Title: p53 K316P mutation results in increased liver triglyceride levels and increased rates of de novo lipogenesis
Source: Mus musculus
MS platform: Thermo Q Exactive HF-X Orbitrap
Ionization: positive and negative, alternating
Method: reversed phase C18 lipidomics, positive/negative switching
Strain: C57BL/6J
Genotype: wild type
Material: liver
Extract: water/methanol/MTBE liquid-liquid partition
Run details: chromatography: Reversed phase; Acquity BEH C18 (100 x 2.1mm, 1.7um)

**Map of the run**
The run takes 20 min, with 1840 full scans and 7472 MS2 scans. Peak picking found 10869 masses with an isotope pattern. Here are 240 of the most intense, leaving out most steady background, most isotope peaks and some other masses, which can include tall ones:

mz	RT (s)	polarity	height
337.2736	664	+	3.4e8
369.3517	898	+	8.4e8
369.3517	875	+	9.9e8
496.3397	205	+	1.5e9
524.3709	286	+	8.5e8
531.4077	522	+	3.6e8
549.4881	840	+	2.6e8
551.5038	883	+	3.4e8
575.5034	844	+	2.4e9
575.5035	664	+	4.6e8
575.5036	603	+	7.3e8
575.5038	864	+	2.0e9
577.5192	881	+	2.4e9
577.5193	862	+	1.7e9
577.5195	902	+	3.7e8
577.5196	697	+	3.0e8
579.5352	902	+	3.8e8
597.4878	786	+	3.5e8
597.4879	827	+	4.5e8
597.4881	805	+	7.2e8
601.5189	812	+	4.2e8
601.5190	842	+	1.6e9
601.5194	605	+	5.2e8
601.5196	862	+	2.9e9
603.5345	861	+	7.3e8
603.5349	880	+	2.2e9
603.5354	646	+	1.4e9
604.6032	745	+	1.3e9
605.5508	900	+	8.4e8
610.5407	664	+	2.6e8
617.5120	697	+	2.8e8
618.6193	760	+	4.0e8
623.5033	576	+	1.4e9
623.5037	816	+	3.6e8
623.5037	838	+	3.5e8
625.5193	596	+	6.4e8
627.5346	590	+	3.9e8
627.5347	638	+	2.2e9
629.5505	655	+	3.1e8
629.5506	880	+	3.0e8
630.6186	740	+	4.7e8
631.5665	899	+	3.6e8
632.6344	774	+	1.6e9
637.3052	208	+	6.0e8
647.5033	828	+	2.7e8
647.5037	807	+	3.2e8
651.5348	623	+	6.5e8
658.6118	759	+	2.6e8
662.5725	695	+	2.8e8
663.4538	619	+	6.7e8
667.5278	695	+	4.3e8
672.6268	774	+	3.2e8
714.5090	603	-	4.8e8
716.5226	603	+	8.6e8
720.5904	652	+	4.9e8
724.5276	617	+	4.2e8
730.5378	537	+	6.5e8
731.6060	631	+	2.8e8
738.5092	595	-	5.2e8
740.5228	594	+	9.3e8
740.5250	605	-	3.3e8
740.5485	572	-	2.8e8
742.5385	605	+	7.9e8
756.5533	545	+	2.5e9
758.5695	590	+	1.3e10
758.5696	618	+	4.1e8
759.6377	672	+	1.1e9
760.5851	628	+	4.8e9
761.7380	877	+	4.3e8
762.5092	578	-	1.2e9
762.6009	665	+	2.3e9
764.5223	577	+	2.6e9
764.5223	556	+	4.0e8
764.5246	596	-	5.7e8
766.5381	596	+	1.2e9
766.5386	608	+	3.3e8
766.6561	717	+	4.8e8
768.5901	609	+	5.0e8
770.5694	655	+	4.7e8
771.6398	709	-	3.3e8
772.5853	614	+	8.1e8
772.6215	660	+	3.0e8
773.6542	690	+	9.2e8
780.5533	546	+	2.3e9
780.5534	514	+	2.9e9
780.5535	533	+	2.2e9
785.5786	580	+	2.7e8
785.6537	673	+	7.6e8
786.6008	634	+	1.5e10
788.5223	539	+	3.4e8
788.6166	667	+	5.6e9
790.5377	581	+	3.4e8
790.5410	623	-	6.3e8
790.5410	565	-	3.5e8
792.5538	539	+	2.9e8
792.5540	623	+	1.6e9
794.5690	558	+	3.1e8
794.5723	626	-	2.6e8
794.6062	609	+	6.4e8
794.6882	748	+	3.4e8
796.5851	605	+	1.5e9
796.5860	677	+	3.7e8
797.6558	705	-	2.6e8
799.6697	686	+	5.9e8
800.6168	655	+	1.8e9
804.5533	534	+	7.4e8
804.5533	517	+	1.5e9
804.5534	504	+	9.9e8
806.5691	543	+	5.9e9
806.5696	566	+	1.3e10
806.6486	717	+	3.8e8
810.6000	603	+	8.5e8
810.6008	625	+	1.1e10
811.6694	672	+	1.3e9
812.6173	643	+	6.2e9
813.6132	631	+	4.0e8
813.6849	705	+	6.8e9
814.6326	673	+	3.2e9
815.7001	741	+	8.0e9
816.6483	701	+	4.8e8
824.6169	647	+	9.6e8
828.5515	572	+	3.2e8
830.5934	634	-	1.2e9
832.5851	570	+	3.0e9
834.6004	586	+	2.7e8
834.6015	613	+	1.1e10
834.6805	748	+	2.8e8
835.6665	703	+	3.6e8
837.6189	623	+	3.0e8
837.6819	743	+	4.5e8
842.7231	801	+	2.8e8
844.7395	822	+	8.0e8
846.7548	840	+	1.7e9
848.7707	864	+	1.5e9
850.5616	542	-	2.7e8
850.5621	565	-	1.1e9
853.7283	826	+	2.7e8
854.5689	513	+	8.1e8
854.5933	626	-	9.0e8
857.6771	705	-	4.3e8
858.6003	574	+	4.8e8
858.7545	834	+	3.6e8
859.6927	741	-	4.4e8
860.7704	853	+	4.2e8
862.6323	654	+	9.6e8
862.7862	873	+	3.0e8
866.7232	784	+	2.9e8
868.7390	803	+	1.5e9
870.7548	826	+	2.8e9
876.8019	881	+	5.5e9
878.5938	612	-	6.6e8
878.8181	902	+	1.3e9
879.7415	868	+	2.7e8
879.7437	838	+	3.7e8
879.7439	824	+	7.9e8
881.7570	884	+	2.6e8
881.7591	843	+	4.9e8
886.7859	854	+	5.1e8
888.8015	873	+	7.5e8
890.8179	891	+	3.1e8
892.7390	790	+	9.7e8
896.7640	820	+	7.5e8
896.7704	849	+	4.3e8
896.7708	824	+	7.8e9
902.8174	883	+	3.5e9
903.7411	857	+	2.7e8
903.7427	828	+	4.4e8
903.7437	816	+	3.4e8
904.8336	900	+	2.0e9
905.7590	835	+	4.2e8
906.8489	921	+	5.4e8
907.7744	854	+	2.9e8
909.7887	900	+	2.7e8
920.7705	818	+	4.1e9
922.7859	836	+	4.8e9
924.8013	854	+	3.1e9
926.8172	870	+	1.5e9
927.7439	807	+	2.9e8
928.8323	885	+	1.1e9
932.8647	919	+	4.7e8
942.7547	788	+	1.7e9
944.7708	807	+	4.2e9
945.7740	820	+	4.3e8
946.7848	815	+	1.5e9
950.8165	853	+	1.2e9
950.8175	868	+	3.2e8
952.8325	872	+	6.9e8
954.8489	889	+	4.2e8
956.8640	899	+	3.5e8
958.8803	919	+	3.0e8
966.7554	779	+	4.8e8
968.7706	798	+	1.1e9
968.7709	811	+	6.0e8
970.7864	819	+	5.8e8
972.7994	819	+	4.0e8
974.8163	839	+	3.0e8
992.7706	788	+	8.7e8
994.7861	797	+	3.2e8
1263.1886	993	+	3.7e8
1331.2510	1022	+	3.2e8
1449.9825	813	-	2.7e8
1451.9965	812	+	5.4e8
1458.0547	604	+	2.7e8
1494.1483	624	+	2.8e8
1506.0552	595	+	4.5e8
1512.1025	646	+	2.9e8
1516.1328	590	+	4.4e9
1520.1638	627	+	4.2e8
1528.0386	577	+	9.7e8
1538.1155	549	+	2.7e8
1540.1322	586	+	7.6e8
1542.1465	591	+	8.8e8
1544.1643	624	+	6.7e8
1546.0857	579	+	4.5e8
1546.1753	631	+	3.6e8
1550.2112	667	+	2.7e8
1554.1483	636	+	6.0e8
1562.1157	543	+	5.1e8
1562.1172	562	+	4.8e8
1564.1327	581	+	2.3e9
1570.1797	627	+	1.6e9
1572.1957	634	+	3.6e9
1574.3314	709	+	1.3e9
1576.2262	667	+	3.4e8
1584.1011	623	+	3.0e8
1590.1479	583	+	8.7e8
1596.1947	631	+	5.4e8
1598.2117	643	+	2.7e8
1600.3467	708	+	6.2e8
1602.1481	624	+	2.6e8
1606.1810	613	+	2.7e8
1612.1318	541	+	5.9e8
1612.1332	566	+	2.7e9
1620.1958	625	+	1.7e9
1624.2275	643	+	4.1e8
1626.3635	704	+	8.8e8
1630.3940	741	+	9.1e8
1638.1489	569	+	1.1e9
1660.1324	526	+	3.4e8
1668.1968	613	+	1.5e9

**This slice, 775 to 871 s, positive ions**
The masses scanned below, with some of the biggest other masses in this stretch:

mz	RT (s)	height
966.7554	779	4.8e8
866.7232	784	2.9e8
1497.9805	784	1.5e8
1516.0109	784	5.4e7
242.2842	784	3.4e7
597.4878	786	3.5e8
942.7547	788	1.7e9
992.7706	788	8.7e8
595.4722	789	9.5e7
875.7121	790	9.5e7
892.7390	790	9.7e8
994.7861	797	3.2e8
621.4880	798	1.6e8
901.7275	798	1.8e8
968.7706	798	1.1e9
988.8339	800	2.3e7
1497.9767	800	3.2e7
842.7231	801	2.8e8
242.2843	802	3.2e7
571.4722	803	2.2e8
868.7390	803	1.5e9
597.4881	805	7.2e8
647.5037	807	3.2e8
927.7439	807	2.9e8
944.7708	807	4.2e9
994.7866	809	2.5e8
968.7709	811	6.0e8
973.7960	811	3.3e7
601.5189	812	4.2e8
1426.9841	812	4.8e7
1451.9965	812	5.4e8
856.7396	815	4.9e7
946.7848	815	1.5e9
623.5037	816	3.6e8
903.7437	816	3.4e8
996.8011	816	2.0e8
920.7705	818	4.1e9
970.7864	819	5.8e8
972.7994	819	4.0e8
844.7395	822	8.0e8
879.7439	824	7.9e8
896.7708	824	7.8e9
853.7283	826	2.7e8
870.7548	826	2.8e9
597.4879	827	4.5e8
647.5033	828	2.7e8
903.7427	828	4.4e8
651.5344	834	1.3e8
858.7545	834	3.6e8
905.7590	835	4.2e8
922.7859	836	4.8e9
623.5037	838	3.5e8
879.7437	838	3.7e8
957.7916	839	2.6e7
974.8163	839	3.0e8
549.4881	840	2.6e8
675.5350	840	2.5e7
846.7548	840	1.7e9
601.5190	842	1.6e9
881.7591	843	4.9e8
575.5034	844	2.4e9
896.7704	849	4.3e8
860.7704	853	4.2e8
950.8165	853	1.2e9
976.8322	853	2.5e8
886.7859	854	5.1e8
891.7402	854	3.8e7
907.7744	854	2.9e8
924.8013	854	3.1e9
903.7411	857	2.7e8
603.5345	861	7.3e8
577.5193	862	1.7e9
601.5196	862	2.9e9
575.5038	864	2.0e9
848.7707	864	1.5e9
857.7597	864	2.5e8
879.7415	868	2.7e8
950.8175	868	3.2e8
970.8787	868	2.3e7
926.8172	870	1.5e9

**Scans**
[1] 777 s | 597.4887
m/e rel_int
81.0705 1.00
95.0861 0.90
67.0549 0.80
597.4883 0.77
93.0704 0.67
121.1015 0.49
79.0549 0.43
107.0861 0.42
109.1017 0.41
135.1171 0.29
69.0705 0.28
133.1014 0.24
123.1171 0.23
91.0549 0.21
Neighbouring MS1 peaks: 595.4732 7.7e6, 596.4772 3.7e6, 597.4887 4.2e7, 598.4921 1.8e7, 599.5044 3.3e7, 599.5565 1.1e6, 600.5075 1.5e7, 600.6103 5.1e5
Tentative composition C39H65O4+.
Peak formulas, by exact mass: 67.0549 = C5H7+; 69.0705 = C5H9+; 79.0549 = C6H7+; 81.0705 = C6H9+; 91.0549 = C7H7+; 93.0704 = C7H9+; 95.0861 = C7H11+; 107.0861 = C8H11+; 109.1017 = C8H13+; 121.1015 = C9H13+; 123.1171 = C9H15+; 133.1014 = C10H13+; 135.1171 = C10H15+; 597.4883 = C39H65O4+ (precursor)

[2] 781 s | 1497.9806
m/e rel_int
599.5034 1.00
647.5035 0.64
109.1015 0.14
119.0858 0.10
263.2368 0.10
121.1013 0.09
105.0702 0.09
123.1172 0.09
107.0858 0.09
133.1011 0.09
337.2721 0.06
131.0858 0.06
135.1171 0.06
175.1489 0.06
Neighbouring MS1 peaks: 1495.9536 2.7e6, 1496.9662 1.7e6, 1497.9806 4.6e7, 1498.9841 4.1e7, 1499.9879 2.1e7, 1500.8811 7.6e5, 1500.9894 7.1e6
The ion is C85H143O17P2+. Much of the strong signal is not assigned to this ion.

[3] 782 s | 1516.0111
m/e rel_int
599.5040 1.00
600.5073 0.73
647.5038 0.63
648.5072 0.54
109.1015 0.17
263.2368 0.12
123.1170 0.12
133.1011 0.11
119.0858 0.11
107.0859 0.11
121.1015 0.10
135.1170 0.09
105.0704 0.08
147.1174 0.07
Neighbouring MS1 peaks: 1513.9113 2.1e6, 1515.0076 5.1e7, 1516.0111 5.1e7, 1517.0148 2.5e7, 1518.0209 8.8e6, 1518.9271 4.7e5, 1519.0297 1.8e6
Tentative composition C85H146NO17P2+. The selected precursor is its M+1 isotope peak.

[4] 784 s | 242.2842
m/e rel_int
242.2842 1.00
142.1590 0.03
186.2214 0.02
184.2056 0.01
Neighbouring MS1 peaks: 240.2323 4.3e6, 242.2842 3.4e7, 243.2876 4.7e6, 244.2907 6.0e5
Likely Tetrabutylammonium, CCCC[N+](CCCC)(CCCC)CCCC (C16H36N, [M]+). Likely class: Organonitrogen compounds. A better scan would help confirm this.
Structure candidates for C16H36N [M]+, most likely first: Tetrabutylammonium, CCCC[N+](CCCC)(CCCC)CCCC: 84%; something else: 16%
Peak formulas, by exact mass: 142.1590 = C9H20N+; 186.2214 = C12H28N+; 242.2842 = C16H36N+ (precursor)

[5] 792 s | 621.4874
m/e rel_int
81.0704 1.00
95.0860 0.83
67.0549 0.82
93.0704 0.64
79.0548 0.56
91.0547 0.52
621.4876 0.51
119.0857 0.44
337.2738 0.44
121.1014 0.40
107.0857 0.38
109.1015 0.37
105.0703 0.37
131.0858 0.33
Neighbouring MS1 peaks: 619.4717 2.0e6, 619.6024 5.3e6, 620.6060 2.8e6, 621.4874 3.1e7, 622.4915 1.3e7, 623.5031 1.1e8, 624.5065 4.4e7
Tentative composition C41H65O4+.
Peak formulas, by exact mass: 67.0549 = C5H7+; 79.0548 = C6H7+; 81.0704 = C6H9+; 91.0547 = C7H7+; 93.0704 = C7H9+; 95.0860 = C7H11+; 105.0703 = C8H9+; 107.0857 = C8H11+; 109.1015 = C8H13+; 119.0857 = C9H11+; 121.1014 = C9H13+; 131.0858 = C10H11+; 337.2738 = C21H37O3+; 621.4876 = C41H65O4+ (precursor)

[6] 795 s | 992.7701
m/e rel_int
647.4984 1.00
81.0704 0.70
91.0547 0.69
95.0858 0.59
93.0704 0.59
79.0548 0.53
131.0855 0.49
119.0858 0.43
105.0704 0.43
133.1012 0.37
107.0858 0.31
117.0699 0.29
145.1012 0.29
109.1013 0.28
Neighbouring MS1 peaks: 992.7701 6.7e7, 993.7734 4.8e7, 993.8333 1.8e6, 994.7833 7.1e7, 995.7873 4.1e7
The ion is C65H102NO6+. Likely class: Glycerolipids.
Peak formulas, by exact mass: 79.0548 = C6H7+; 81.0704 = C6H9+; 91.0547 = C7H7+; 93.0704 = C7H9+; 95.0858 = C7H11+; 105.0704 = C8H9+; 107.0858 = C8H11+; 109.1013 = C8H13+; 117.0699 = C9H9+; 119.0858 = C9H11+; 131.0855 = C10H11+; 133.1012 = C10H13+; 145.1012 = C11H13+

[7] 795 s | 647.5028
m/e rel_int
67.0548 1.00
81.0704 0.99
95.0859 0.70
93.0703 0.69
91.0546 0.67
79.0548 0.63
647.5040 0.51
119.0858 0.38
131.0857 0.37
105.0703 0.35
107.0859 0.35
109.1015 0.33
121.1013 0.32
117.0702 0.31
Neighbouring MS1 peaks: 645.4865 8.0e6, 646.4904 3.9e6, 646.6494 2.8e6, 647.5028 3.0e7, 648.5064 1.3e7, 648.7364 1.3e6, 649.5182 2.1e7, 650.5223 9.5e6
C43H67O4+; most likely C43H68O5 as [M+H-H2O]+. No structure assigned.
Peak formulas, by exact mass: 67.0548 = C5H7+; 79.0548 = C6H7+; 81.0704 = C6H9+; 91.0546 = C7H7+; 93.0703 = C7H9+; 95.0859 = C7H11+; 105.0703 = C8H9+; 107.0859 = C8H11+; 109.1015 = C8H13+; 117.0702 = C9H9+; 119.0858 = C9H11+; 121.1013 = C9H13+; 131.0857 = C10H11+; 647.5040 = C43H67O4+ (precursor)

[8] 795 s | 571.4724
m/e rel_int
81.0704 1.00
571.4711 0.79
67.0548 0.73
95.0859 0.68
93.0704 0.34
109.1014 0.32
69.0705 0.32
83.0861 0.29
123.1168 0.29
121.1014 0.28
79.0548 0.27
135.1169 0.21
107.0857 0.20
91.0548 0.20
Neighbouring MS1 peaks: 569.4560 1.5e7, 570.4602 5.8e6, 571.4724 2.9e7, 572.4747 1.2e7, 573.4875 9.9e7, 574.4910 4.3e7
Tentative composition C37H63O4+.
Peak formulas, by exact mass: 67.0548 = C5H7+; 69.0705 = C5H9+; 79.0548 = C6H7+; 81.0704 = C6H9+; 83.0861 = C6H11+; 91.0548 = C7H7+; 93.0704 = C7H9+; 95.0859 = C7H11+; 107.0857 = C8H11+; 109.1014 = C8H13+; 121.1014 = C9H13+; 123.1168 = C9H15+; 135.1169 = C10H15+; 571.4711 = C37H63O4+ (precursor)

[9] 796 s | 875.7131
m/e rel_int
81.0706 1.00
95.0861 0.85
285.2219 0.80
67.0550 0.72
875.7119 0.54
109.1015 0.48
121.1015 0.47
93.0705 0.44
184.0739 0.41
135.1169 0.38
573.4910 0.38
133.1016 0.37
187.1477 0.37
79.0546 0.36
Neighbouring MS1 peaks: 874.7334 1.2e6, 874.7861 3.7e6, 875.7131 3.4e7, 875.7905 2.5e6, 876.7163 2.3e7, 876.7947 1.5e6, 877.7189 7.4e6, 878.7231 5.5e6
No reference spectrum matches. Formula: undetermined. Small ions: 135.1169 C10H15+, 133.1016 C10H13+, 121.1015 C9H13+, 109.1015 C8H13+, 95.0861 C7H11+, 93.0705 C7H9+, 81.0706 C6H9+, 79.0546 C6H7+, 67.0550 C5H7+.

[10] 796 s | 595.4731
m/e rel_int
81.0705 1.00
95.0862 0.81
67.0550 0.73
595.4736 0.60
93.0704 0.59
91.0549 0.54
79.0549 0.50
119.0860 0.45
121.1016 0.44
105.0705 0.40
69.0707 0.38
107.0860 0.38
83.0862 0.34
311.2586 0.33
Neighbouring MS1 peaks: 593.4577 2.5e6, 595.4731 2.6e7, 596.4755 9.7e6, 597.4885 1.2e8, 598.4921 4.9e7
Tentative composition C39H63O4+.
Peak formulas, by exact mass: 67.0550 = C5H7+; 69.0707 = C5H9+; 79.0549 = C6H7+; 81.0705 = C6H9+; 83.0862 = C6H11+; 91.0549 = C7H7+; 93.0704 = C7H9+; 95.0862 = C7H11+; 105.0705 = C8H9+; 107.0860 = C8H11+; 119.0860 = C9H11+; 121.1016 = C9H13+; 311.2586 = C19H35O3+; 595.4736 = C39H63O4+ (precursor)

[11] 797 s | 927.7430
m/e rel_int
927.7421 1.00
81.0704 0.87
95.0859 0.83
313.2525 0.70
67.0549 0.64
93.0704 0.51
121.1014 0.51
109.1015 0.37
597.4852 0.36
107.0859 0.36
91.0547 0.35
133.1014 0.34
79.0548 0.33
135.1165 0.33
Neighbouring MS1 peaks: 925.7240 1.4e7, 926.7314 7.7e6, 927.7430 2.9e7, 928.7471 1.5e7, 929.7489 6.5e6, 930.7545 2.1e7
Tentative composition C61H99O6+.
Peak formulas, by exact mass: 67.0549 = C5H7+; 79.0548 = C6H7+; 81.0704 = C6H9+; 91.0547 = C7H7+; 93.0704 = C7H9+; 95.0859 = C7H11+; 107.0859 = C8H11+; 109.1015 = C8H13+; 121.1014 = C9H13+; 133.1014 = C10H13+; 135.1165 = C10H15+; 927.7421 = C61H99O6+ (precursor)

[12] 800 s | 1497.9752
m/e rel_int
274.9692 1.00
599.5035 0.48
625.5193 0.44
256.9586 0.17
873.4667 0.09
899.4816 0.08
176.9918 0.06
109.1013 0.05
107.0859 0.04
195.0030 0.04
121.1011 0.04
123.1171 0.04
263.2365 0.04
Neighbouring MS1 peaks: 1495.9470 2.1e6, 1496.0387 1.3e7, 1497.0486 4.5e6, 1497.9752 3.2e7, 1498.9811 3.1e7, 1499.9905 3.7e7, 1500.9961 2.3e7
C83H144NaO17P2+; most likely C83H144O17P2 as [M+Na]+. No structure assigned. Likely class: Glycerophospholipids.
Peak formulas, by exact mass: 107.0859 = C8H11+; 109.1013 = C8H13+; 121.1011 = C9H13+; 123.1171 = C9H15+; 195.0030 = C3H9NaO6P+; 256.9586 = C3H8NaO8P2+; 274.9692 = C3H10NaO9P2+

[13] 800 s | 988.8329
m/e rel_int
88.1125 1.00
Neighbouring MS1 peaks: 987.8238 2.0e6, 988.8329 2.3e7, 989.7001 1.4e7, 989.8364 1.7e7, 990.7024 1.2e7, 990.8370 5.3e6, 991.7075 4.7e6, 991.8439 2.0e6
Tentative composition C64H110NO6+.

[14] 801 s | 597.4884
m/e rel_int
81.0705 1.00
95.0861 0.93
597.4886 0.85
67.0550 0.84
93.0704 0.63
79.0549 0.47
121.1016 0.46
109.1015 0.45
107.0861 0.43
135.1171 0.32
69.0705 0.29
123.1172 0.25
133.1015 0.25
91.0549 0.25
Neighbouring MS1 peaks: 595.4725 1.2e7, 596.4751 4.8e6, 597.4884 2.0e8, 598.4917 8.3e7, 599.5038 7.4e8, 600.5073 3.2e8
Tentative composition C39H65O4+.
Peak formulas, by exact mass: 67.0550 = C5H7+; 69.0705 = C5H9+; 79.0549 = C6H7+; 81.0705 = C6H9+; 91.0549 = C7H7+; 93.0704 = C7H9+; 95.0861 = C7H11+; 107.0861 = C8H11+; 109.1015 = C8H13+; 121.1016 = C9H13+; 123.1172 = C9H15+; 133.1015 = C10H13+; 135.1171 = C10H15+; 597.4886 = C39H65O4+ (precursor)

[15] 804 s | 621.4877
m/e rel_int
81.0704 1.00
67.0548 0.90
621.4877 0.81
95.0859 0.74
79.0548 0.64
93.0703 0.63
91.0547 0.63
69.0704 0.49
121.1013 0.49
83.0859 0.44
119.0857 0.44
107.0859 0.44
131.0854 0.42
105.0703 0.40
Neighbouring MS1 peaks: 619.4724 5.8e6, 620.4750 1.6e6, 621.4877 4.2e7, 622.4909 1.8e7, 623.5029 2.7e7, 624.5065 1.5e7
Tentative composition C41H65O4+.
Peak formulas, by exact mass: 67.0548 = C5H7+; 69.0704 = C5H9+; 79.0548 = C6H7+; 81.0704 = C6H9+; 83.0859 = C6H11+; 91.0547 = C7H7+; 93.0703 = C7H9+; 95.0859 = C7H11+; 105.0703 = C8H9+; 107.0859 = C8H11+; 119.0857 = C9H11+; 121.1013 = C9H13+; 131.0854 = C10H11+; 621.4877 = C41H65O4+ (precursor)

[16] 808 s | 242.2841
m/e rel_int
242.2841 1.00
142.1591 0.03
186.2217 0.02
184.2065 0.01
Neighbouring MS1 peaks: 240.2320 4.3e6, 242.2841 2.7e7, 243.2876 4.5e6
Likely Tetrabutylammonium, CCCC[N+](CCCC)(CCCC)CCCC or a close isomer (C16H36N, [M]+). Likely class: Organonitrogen compounds.
Structure candidates for C16H36N [M]+, most likely first: Tetrabutylammonium, CCCC[N+](CCCC)(CCCC)CCCC: 48%; something else: 52%
Peak formulas, by exact mass: 142.1591 = C9H20N+; 184.2065 = C12H26N+; 186.2217 = C12H28N+; 242.2841 = C16H36N+ (precursor)

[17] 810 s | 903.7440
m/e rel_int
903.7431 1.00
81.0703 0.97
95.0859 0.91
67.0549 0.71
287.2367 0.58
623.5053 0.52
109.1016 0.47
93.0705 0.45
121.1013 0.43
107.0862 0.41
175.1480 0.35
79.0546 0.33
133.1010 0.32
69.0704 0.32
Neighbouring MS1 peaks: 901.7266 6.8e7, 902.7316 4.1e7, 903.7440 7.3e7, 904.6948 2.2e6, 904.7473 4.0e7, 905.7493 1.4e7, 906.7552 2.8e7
Tentative composition C59H99O6+.
Peak formulas, by exact mass: 67.0549 = C5H7+; 69.0704 = C5H9+; 79.0546 = C6H7+; 81.0703 = C6H9+; 93.0705 = C7H9+; 95.0859 = C7H11+; 107.0862 = C8H11+; 109.1016 = C8H13+; 121.1013 = C9H13+; 133.1010 = C10H13+; 175.1480 = C13H19+; 623.5053 = C41H67O4+; 903.7431 = C59H99O6+ (precursor)

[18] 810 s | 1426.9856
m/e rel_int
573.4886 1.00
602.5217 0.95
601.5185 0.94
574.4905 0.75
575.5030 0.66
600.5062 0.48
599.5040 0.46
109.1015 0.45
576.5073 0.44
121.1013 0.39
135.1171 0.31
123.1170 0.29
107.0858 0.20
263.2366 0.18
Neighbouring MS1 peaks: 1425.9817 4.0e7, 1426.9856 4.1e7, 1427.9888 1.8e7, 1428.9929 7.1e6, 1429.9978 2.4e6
The ion is C79H143O17P2+. The selected precursor is its M+1 isotope peak.

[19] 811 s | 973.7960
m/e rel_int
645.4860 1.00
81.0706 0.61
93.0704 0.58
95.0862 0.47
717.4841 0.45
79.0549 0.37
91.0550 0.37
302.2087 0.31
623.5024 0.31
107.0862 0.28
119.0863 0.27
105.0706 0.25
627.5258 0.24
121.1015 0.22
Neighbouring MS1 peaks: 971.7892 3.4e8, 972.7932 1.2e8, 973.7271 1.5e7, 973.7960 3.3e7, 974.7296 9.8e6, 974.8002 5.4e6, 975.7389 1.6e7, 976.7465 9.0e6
Tentative composition C62H105N2O6+. Another ion of the same compound would help confirm this.
Peak formulas, by exact mass: 79.0549 = C6H7+; 81.0706 = C6H9+; 91.0550 = C7H7+; 93.0704 = C7H9+; 95.0862 = C7H11+; 105.0706 = C8H9+; 107.0862 = C8H11+; 119.0863 = C9H11+; 121.1015 = C9H13+; 623.5024 = C36H67N2O6+; 627.5258 = C43H67N2O+; 645.4860 = C38H65N2O6+

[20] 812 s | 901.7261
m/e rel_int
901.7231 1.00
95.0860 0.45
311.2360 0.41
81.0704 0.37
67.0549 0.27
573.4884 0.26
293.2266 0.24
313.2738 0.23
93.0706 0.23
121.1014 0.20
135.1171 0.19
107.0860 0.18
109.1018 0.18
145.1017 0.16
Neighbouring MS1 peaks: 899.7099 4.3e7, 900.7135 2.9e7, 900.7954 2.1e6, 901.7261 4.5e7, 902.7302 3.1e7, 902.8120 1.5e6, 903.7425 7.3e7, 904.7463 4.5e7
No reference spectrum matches. Formula: undetermined. Small ions: 145.1017 C11H13+, 135.1171 C10H15+, 121.1014 C9H13+, 109.1018 C8H13+, 107.0860 C8H11+, 95.0860 C7H11+, 93.0706 C7H9+, 81.0704 C6H9+, 67.0549 C5H7+.

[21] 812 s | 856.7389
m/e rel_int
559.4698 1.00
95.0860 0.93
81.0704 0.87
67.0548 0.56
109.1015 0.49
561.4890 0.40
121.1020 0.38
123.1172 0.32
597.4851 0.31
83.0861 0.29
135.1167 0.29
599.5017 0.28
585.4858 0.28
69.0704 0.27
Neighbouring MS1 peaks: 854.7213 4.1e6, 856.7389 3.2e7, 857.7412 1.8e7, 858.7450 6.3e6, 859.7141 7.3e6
The ion is C54H98NO6+.
Peak formulas, by exact mass: 67.0548 = C5H7+; 69.0704 = C5H9+; 81.0704 = C6H9+; 83.0861 = C6H11+; 95.0860 = C7H11+; 109.1015 = C8H13+; 121.1020 = C9H13+; 123.1172 = C9H15+; 135.1167 = C10H15+; 561.4890 = C36H65O4+

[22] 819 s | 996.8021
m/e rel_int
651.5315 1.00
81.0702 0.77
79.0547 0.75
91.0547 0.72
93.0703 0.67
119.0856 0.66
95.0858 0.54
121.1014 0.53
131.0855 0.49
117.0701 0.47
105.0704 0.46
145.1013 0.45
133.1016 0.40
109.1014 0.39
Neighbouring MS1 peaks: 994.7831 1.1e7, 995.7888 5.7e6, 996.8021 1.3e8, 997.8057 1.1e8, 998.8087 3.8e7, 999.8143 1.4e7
The ion is C65H106NO6+.
Peak formulas, by exact mass: 79.0547 = C6H7+; 81.0702 = C6H9+; 91.0547 = C7H7+; 93.0703 = C7H9+; 95.0858 = C7H11+; 105.0704 = C8H9+; 109.1014 = C8H13+; 117.0701 = C9H9+; 119.0856 = C9H11+; 121.1014 = C9H13+; 131.0855 = C10H11+; 133.1016 = C10H13+; 145.1013 = C11H13+

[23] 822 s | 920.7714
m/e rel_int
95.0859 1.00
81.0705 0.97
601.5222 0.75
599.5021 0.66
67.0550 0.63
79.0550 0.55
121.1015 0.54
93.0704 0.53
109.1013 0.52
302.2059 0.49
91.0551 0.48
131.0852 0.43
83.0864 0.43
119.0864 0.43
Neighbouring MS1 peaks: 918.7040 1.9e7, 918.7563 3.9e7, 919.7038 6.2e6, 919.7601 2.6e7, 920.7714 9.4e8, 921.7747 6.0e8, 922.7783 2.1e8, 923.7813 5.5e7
Level 3: TG 56:8 | C59H98O6 | [M+NH4]+.
Peak formulas, by exact mass: 67.0550 = C5H7+; 79.0550 = C6H7+; 81.0705 = C6H9+; 83.0864 = C6H11+; 91.0551 = C7H7+; 93.0704 = C7H9+; 95.0859 = C7H11+; 109.1013 = C8H13+; 119.0864 = C9H11+; 121.1015 = C9H13+; 131.0852 = C10H11+; 601.5222 = C39H69O4+

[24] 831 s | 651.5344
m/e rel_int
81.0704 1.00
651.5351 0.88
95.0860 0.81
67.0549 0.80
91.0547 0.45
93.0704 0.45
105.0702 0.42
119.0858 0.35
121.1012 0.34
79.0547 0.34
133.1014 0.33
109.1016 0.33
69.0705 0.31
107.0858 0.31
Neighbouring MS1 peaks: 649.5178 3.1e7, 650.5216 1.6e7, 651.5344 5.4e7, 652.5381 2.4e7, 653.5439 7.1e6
Tentative composition C43H71O4+.
Peak formulas, by exact mass: 67.0549 = C5H7+; 69.0705 = C5H9+; 79.0547 = C6H7+; 81.0704 = C6H9+; 91.0547 = C7H7+; 93.0704 = C7H9+; 95.0860 = C7H11+; 105.0702 = C8H9+; 107.0858 = C8H11+; 109.1016 = C8H13+; 119.0858 = C9H11+; 121.1012 = C9H13+; 133.1014 = C10H13+; 651.5351 = C43H71O4+ (precursor)

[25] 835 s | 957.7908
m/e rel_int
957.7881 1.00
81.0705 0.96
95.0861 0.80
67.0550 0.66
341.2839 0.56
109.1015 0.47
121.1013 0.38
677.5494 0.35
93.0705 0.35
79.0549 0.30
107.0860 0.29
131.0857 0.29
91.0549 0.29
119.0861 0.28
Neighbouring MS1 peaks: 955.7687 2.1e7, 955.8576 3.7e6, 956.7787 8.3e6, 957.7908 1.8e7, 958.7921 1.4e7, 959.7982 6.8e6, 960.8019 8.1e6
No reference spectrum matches. Formula: undetermined. Small ions: 131.0857 C10H11+, 121.1013 C9H13+, 119.0861 C9H11+, 109.1015 C8H13+, 107.0860 C8H11+, 95.0861 C7H11+, 93.0705 C7H9+, 91.0549 C7H7+, 81.0705 C6H9+, 79.0549 C6H7+, 67.0550 C5H7+. Commonly read as 91.0549 (benzyl or tropylium), though other structures fit.

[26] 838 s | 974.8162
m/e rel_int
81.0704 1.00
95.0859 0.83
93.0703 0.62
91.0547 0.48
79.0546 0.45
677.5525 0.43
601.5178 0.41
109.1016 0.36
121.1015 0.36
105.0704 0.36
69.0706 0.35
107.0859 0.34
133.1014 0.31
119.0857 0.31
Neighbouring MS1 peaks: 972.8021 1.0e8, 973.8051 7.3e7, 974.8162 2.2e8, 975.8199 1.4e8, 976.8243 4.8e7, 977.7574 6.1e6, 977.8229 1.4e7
triacylglycerol; TG 60:9; C63H104O6; [M+NH4]+.
Peak formulas, by exact mass: 69.0706 = C5H9+; 79.0546 = C6H7+; 81.0704 = C6H9+; 91.0547 = C7H7+; 93.0703 = C7H9+; 95.0859 = C7H11+; 105.0704 = C8H9+; 107.0859 = C8H11+; 109.1016 = C8H13+; 119.0857 = C9H11+; 121.1015 = C9H13+; 133.1014 = C10H13+; 677.5525 = C45H73O4+

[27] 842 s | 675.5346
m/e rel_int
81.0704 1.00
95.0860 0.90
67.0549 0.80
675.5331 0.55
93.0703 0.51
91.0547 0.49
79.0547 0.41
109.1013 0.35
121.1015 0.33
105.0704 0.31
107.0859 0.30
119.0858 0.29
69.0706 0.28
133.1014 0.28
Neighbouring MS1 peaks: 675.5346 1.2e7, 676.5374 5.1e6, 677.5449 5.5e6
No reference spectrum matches. Candidate ion formulas, none certain: C45H71O4+, score 0.69; C37H75N2O6S+, score 0.09. If right, neutral C45H70O4, [M+H]+. Assuming C45H71O4+: fragments: 133.1014 C10H13+, 121.1015 C9H13+, 119.0858 C9H11+, 109.1013 C8H13+, 107.0859 C8H11+, 105.0704 C8H9+, 95.0860 C7H11+, 93.0703 C7H9+, 91.0547 C7H7+, 81.0704 C6H9+, 79.0547 C6H7+, 69.0706 C5H9+, 67.0549 C5H7+.

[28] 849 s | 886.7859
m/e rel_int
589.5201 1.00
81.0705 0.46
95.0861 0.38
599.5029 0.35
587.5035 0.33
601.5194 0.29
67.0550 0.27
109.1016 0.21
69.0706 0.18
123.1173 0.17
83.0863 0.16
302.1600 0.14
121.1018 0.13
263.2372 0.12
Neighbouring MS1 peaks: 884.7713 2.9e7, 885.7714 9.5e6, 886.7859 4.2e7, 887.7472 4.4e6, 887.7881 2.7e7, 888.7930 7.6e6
Level 3: TG 53:4 | C56H100O6 | [M+NH4]+.
Peak formulas, by exact mass: 67.0550 = C5H7+; 69.0706 = C5H9+; 81.0705 = C6H9+; 83.0863 = C6H11+; 95.0861 = C7H11+; 109.1016 = C8H13+; 121.1018 = C9H13+; 123.1173 = C9H15+; 263.2372 = C18H31O+; 302.1600 = C14H24NO6+; 587.5035 = C38H67O4+; 589.5201 = C38H69O4+; 601.5194 = C39H69O4+

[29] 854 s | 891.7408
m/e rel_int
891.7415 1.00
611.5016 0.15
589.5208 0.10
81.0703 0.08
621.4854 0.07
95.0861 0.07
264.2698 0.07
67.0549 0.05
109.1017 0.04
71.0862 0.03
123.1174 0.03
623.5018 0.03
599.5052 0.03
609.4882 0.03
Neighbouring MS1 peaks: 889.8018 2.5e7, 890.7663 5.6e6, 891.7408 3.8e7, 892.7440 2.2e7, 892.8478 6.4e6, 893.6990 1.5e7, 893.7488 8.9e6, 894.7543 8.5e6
Elutes with scan 28, and together they fit one molecule, C56H100O6, as [M+NH4]+ there and [M+Na]+ here. That would make the ion C56H100NaO6+.
Peak formulas, by exact mass: 67.0549 = C5H7+; 71.0862 = C5H11+; 81.0703 = C6H9+; 95.0861 = C7H11+; 109.1017 = C8H13+; 123.1174 = C9H15+; 611.5016 = C38H68NaO4+; 621.4854 = C39H66NaO4+; 623.5018 = C39H68NaO4+; 891.7415 = C56H100NaO6+ (precursor)

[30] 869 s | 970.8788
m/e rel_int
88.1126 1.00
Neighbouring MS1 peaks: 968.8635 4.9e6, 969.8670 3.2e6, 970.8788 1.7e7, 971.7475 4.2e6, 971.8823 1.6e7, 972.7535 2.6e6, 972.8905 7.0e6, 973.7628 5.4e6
Tentative composition C62H116NO6+.

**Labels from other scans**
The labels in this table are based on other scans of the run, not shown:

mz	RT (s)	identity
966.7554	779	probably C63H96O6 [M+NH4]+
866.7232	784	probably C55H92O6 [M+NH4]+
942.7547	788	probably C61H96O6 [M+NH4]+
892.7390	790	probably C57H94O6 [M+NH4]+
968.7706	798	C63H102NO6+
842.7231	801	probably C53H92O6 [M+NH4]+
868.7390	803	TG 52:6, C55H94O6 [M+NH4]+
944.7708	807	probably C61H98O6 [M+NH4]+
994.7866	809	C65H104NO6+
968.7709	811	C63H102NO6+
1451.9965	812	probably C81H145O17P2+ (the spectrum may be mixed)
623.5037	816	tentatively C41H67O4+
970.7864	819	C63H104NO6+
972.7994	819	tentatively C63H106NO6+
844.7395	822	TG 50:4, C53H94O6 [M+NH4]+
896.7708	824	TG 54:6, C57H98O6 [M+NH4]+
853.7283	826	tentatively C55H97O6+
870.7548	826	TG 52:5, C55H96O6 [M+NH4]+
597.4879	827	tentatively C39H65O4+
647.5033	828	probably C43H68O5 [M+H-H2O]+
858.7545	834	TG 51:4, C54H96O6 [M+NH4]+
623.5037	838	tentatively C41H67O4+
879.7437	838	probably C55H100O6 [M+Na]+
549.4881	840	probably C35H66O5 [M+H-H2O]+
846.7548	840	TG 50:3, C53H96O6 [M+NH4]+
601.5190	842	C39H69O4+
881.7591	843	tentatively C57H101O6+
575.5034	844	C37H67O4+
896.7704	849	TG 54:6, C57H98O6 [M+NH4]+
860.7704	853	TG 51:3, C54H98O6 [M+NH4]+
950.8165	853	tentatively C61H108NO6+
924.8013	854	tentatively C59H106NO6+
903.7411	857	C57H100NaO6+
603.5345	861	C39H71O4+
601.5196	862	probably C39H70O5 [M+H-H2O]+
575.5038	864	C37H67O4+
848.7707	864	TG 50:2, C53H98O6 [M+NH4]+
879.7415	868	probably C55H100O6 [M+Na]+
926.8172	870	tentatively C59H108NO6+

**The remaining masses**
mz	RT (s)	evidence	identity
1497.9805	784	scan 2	probably C85H143O17P2+ (the spectrum may be mixed)
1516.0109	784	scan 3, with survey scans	probably an isotope peak of 1515.0072
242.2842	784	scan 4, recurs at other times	likely Tetrabutylammonium, C16H36N [M]+, usually a lab contaminant (perhaps background, or a peak's tail)
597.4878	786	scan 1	tentatively C39H65O4+
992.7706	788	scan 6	C65H102NO6+
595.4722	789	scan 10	tentatively C39H63O4+
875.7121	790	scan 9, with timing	probably [M+H]+ of the molecule that gives 892.7390 (C57H94O6)
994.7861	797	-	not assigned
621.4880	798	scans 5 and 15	tentatively C41H65O4+
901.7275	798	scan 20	not assigned
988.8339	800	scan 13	tentatively C64H110NO6+
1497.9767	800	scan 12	probably C83H144O17P2 [M+Na]+
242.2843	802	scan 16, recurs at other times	likely Tetrabutylammonium or an isomer, C16H36N [M]+, usually a lab contaminant (perhaps background, or a peak's tail)
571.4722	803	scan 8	tentatively C37H63O4+
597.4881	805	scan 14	tentatively C39H65O4+
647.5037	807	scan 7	probably C43H68O5 [M+H-H2O]+
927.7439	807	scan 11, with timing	probably [M+H]+ of the molecule that gives 944.7708 (C61H98O6)
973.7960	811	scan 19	tentatively C62H105N2O6+
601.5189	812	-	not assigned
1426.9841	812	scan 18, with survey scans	probably an isotope peak of 1425.9807
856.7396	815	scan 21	C54H98NO6+
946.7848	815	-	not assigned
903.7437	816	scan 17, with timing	probably [M+H]+ of the molecule that gives 920.7705 (TG 56:8)
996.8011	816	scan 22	C65H106NO6+
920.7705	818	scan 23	TG 56:8, C59H98O6 [M+NH4]+
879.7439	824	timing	probably [M+H]+ of the molecule that gives 896.7708 (TG 54:6)
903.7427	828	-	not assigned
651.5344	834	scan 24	tentatively C43H71O4+
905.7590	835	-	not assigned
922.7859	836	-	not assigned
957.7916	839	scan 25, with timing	probably [M+H]+ of the molecule that gives 974.8163 (TG 60:9)
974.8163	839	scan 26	TG 60:9, C63H104O6 [M+NH4]+
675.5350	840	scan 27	not assigned
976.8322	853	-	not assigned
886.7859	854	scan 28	TG 53:4, C56H100O6 [M+NH4]+
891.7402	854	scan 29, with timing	probably [M+Na]+ of the molecule that gives 886.7859 (TG 53:4)
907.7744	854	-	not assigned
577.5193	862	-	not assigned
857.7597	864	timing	probably [M+H]+ of the molecule that gives 879.7415 (C55H100O6)
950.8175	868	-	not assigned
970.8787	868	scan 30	tentatively C62H116NO6+

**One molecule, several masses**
- At 790 s, 2 masses probably come from one molecule, C57H94O6: 892.7390 [M+NH4]+ and 875.7121 [M+H]+.
- At 807 s, 2 masses probably come from one molecule, C61H98O6: 944.7708 [M+NH4]+ and 927.7439 [M+H]+.
- At 818 s, 2 masses probably come from one molecule, TG 56:8 (C59H98O6): 920.7705 [M+NH4]+ and 903.7437 [M+H]+.
- At 824 s, 2 masses probably come from one molecule, TG 54:6 (C57H98O6): 896.7708 [M+NH4]+ and 879.7439 [M+H]+.
- At 839 s, 2 masses probably come from one molecule, TG 60:9 (C63H104O6): 974.8163 [M+NH4]+ and 957.7916 [M+H]+.
- At 854 s, 2 masses probably come from one molecule, TG 53:4 (C56H100O6): 886.7859 [M+NH4]+ and 891.7402 [M+Na]+.
- At 868 s, 2 masses probably come from one molecule, C55H100O6: 879.7415 [M+Na]+ and 857.7597 [M+H]+.